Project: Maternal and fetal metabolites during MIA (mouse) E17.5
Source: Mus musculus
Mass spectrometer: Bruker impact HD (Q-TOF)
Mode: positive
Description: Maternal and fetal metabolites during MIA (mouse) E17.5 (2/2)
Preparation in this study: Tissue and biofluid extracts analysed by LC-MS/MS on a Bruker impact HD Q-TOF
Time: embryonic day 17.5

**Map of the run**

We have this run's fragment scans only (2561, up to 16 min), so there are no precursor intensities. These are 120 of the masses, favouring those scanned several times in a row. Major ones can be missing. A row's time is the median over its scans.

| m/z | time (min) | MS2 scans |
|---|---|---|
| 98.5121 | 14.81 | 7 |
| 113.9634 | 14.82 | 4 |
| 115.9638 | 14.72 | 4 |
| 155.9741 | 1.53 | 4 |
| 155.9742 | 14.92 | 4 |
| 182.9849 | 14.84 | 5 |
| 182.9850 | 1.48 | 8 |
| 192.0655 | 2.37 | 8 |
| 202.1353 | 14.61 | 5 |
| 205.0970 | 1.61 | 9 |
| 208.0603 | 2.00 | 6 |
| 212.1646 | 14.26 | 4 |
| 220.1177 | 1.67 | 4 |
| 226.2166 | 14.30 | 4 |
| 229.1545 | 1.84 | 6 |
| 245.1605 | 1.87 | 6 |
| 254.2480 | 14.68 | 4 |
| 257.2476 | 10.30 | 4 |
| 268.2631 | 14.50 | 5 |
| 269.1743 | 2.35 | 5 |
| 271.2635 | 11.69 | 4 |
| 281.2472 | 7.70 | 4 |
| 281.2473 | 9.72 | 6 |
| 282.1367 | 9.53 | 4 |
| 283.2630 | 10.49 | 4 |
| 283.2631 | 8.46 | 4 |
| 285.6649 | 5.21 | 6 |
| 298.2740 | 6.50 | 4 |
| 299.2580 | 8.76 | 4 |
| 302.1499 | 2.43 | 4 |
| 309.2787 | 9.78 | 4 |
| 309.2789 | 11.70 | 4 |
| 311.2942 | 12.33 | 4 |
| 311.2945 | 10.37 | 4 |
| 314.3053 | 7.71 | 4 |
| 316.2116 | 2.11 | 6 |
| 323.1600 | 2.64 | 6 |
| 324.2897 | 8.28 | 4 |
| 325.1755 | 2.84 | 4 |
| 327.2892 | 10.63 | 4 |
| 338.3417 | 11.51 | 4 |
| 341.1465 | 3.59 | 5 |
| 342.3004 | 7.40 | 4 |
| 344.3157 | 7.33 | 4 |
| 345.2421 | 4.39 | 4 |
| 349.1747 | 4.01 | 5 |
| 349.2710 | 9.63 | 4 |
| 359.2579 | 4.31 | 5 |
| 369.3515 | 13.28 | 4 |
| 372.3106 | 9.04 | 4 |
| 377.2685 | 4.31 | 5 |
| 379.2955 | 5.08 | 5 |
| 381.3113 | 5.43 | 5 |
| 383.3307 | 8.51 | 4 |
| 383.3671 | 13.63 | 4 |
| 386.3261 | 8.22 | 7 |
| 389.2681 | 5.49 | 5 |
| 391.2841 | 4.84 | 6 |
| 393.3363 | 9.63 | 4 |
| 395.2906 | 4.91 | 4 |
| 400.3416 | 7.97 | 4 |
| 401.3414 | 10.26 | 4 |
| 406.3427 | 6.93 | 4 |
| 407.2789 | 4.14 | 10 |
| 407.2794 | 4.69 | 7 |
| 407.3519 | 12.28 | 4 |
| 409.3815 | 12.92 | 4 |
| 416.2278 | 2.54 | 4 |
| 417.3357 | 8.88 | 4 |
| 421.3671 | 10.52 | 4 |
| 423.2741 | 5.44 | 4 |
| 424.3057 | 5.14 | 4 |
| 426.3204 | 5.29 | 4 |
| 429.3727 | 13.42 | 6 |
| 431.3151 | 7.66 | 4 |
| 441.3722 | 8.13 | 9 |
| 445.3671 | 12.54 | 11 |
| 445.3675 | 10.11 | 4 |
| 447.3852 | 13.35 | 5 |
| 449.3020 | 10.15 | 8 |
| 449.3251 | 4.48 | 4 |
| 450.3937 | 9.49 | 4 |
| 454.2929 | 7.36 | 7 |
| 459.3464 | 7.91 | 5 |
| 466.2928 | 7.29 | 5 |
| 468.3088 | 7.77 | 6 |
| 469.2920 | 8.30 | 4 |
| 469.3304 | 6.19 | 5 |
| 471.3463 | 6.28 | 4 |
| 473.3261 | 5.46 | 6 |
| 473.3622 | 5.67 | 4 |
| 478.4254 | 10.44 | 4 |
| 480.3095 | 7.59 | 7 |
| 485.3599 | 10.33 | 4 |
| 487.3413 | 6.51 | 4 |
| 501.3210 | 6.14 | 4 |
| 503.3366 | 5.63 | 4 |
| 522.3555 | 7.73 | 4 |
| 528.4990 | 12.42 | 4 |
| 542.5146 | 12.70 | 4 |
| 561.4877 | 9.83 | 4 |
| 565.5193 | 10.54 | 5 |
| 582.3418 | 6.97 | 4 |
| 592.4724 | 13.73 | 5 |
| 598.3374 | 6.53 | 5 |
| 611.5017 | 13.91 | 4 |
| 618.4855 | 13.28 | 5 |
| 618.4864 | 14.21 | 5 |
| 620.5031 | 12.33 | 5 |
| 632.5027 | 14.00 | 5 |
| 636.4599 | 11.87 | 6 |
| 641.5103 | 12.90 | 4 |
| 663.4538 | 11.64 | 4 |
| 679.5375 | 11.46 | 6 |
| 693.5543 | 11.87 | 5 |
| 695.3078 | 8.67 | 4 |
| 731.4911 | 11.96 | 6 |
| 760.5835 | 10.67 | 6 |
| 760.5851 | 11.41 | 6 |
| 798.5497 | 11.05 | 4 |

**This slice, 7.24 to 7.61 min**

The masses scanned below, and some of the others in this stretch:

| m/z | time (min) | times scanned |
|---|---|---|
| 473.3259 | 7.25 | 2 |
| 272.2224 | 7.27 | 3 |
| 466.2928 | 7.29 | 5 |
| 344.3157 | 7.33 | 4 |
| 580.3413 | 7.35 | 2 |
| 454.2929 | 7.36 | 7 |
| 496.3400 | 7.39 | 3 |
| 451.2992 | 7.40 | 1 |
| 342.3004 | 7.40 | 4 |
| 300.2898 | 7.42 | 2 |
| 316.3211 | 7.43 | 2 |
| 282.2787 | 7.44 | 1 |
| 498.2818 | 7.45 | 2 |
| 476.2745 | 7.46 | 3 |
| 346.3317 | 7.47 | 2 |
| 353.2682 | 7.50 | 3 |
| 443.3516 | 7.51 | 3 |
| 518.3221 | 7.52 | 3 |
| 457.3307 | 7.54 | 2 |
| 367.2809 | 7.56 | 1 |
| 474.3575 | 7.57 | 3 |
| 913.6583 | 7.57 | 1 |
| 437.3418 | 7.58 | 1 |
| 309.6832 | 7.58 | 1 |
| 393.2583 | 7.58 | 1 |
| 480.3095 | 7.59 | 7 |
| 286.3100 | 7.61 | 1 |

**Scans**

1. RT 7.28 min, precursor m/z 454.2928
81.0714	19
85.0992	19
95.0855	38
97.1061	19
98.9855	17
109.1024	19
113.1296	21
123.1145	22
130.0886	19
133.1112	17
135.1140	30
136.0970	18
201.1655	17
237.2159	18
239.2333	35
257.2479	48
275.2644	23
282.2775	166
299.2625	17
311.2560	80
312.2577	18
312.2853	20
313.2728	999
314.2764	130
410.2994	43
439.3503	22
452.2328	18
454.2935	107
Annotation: Fragments are those of a lysophosphatidylethanolamine. Mass fits LPE 16:0, C21H44NO7P, as [M+H]+.

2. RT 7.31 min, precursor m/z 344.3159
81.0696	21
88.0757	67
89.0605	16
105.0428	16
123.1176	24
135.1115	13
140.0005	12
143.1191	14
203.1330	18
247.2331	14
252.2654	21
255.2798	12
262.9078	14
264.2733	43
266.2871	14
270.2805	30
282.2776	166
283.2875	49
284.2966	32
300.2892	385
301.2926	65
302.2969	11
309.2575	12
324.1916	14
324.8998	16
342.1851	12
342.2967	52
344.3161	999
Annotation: Ion formula probably C20H42NO3+. This scan alone may not settle the call. Confidence 0.85.

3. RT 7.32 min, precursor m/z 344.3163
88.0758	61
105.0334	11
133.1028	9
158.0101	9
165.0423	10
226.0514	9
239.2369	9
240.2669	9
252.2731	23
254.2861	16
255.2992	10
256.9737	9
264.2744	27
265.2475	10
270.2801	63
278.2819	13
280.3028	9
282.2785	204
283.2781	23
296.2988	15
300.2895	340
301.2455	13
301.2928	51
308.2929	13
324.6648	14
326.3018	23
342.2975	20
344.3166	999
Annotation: Ion formula probably C20H42NO3+. This scan alone may not settle the call. Confidence 0.85.

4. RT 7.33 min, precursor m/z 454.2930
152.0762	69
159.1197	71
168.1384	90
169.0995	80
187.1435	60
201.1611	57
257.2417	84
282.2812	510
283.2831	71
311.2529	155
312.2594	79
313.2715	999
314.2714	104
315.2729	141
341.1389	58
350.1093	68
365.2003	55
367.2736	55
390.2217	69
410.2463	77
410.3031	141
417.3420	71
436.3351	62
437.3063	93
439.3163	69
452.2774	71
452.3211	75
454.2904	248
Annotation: LPE 16:0, C21H44NO7P, [M+H]+; lysophosphatidylethanolamine by its class-specific fragments. Branching and the place of the chain on the backbone are not determined.

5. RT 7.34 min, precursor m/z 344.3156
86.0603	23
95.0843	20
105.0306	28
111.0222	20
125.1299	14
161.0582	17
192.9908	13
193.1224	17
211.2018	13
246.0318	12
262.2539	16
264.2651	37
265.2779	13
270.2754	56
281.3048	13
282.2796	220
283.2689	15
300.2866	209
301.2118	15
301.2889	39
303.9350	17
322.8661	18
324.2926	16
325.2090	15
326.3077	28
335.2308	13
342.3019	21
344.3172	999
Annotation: Composition C20H42NO3+; not identified further.

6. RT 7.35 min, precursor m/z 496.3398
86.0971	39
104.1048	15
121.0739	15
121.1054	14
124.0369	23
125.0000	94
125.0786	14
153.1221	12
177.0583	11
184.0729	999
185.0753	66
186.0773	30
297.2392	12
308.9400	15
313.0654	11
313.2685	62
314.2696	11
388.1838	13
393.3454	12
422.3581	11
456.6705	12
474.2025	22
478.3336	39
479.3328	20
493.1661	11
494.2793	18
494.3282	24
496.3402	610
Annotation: Composition C24H51NO7P+; not identified further. This scan alone may not settle the call. Confidence 0.97.

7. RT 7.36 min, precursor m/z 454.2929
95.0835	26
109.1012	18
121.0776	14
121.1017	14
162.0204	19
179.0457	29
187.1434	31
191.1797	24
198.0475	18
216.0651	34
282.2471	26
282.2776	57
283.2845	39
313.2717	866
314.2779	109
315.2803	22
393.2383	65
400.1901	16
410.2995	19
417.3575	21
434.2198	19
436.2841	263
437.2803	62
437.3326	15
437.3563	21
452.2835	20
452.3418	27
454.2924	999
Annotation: LPE 16:0, C21H44NO7P, [M+H]+; lysophosphatidylethanolamine by its class-specific fragments. Branching and the place of the chain on the backbone are not determined.

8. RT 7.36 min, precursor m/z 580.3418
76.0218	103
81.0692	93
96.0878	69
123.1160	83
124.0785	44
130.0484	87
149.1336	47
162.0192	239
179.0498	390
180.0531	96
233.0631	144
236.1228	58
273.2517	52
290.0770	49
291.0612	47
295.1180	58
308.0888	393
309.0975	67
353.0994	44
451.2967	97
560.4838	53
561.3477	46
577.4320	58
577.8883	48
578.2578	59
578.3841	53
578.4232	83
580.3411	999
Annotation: Composition C30H50N3O6S+; not identified further. Confidence 0.96. Class: Carboxylic acids and derivatives. This scan alone may not settle the call.

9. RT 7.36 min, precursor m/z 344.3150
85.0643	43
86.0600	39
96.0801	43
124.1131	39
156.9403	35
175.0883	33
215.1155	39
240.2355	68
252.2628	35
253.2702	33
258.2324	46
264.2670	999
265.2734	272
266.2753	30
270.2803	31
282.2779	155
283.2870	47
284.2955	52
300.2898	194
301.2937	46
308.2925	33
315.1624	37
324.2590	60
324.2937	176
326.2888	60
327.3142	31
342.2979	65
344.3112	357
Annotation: Ion formula probably C20H42NO3+.

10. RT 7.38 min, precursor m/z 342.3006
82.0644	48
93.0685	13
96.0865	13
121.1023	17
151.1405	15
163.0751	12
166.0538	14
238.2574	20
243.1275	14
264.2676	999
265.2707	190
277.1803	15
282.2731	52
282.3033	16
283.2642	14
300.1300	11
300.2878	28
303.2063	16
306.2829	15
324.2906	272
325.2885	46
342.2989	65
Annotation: Precursor loses H2O to 324.2906. Probably Cer 20:1;O2, C20H39NO3, as [M+H]+. This scan alone may not settle the call. Confidence 0.76.

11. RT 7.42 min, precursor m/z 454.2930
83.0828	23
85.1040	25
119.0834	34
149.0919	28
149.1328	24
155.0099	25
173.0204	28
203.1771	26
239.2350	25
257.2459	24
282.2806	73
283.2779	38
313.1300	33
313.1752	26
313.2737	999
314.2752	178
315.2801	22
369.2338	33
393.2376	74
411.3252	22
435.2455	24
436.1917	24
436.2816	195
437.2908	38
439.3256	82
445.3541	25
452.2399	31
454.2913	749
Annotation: [M+H]+ of LPE 16:0, C21H44NO7P (rule-based lipid annotation). Branching and the place of the chain on the backbone are not determined.

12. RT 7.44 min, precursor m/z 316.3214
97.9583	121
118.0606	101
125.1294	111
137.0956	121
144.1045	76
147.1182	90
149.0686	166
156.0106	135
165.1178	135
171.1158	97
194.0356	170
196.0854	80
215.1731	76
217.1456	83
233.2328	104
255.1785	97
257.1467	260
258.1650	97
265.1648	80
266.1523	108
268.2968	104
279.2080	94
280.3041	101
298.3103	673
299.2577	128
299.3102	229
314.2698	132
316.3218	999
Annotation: Precursor loses H2O to 298.3103. Ion formula probably C19H42NO2+.

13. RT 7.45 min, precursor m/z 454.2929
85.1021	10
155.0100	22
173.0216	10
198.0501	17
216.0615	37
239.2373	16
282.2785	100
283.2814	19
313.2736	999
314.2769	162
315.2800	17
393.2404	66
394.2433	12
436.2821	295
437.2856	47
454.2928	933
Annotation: Lipid: LPE 16:0 (C21H44NO7P, [M+H]+). The spectrum gives chain length, not branching or attachment site.

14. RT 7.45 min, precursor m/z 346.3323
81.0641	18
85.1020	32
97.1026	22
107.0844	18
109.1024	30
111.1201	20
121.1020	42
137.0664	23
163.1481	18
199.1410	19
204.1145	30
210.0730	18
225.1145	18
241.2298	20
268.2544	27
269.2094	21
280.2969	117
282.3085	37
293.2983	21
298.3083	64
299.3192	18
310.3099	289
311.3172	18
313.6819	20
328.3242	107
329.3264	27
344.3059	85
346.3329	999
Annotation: Ion formula probably C20H44NO3+. This scan alone may not settle the call.

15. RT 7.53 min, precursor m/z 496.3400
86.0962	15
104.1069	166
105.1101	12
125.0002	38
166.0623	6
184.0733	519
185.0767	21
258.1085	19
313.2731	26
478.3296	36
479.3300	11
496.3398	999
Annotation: Lipid: LPC 16:0 (C24H50NO7P, [M+H]+).

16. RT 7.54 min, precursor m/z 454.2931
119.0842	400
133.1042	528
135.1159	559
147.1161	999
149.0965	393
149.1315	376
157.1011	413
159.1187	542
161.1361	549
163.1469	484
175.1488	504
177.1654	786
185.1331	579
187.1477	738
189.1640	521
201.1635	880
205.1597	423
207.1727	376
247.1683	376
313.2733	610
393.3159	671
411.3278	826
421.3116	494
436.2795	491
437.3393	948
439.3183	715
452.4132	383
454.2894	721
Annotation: lysophosphatidylethanolamine; LPE 16:0; C21H44NO7P; [M+H]+.

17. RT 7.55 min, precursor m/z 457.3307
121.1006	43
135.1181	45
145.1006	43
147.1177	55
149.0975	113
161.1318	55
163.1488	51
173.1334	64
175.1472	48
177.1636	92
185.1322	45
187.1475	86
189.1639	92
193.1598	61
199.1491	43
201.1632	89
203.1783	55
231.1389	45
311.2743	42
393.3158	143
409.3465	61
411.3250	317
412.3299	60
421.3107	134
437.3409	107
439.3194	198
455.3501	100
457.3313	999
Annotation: Precursor loses H2O to 439.3194, CH2O2 to 411.3250, CH2O2 + H2O to 393.3158. Likely formula C29H44O4 ([M+H]+, ion C29H45O4+). Confidence 0.78.

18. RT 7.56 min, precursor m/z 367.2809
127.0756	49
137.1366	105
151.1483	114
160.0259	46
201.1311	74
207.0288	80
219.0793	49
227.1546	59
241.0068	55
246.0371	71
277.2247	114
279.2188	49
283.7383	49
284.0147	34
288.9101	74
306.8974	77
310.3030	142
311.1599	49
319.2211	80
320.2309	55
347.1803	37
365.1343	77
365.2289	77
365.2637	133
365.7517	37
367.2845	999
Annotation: Small ions: 151.1483 C11H19+, 127.0756 C7H11O2+.

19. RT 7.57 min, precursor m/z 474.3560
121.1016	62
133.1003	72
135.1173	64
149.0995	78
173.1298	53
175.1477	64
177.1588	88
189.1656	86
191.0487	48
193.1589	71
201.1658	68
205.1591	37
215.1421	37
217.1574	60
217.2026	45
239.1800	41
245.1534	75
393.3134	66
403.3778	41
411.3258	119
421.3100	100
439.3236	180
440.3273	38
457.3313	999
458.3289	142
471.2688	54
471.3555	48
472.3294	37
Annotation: Appears at about the same time as scan 17, and together they fit one molecule, C29H44O4, as [M+H]+ there and [M+NH4]+ here. That would make the ion C29H48NO4+.

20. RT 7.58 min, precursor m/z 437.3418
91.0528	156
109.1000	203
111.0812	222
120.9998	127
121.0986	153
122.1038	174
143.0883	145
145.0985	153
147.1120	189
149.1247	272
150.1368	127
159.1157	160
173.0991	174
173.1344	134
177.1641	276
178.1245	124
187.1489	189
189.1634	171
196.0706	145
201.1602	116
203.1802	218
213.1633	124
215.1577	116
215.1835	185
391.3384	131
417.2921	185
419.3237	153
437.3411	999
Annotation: Ion formula probably C30H45O2+. Much of the strong signal is not assigned to this ion.

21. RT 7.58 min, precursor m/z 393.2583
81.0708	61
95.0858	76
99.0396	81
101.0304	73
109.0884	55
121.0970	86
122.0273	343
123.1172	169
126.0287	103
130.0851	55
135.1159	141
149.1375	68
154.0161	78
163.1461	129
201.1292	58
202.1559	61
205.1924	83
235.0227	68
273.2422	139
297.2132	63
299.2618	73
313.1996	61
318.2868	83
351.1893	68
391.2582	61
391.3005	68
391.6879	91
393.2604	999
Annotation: Small ions: 123.1172 C9H15+, 121.0970 C4H13N2O2+, 95.0858 C7H11+.

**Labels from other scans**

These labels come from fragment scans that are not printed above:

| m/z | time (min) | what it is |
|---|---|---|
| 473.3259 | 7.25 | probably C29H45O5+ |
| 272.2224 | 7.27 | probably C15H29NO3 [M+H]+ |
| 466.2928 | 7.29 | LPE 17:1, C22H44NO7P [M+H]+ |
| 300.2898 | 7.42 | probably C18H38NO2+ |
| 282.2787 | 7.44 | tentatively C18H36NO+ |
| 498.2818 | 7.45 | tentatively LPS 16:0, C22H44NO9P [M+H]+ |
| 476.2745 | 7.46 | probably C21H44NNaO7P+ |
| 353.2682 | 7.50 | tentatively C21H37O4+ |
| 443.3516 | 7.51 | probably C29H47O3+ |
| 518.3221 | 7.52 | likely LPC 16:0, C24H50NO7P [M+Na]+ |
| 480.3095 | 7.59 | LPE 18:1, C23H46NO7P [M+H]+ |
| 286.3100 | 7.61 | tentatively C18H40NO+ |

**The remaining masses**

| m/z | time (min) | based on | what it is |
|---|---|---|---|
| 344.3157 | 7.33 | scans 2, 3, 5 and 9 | tentatively C20H42NO3+ |
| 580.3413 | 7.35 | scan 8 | probably C30H50N3O6S+ |
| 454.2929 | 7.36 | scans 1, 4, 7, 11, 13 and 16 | LPE 16:0, C21H44NO7P [M+H]+ |
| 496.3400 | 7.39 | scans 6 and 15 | LPC 16:0, C24H50NO7P [M+H]+ |
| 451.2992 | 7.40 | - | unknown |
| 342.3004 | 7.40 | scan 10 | likely Cer 20:1;O2, C20H39NO3 [M+H]+ |
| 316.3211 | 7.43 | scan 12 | tentatively C19H42NO2+ |
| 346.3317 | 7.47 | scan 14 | tentatively C20H44NO3+ |
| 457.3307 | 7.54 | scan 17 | probably C29H44O4 [M+H]+ |
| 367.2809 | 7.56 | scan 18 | unknown |
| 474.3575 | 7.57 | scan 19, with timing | probably [M+NH4]+ of the molecule that gives 457.3307 (C29H44O4) |
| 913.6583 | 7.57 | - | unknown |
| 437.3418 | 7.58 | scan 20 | tentatively C30H45O2+ (the spectrum may be mixed) |
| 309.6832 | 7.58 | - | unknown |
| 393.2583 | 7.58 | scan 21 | unknown |

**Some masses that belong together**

- At 7.54 min, 2 masses probably come from one molecule, C29H44O4: 457.3307 [M+H]+ and 474.3575 [M+NH4]+.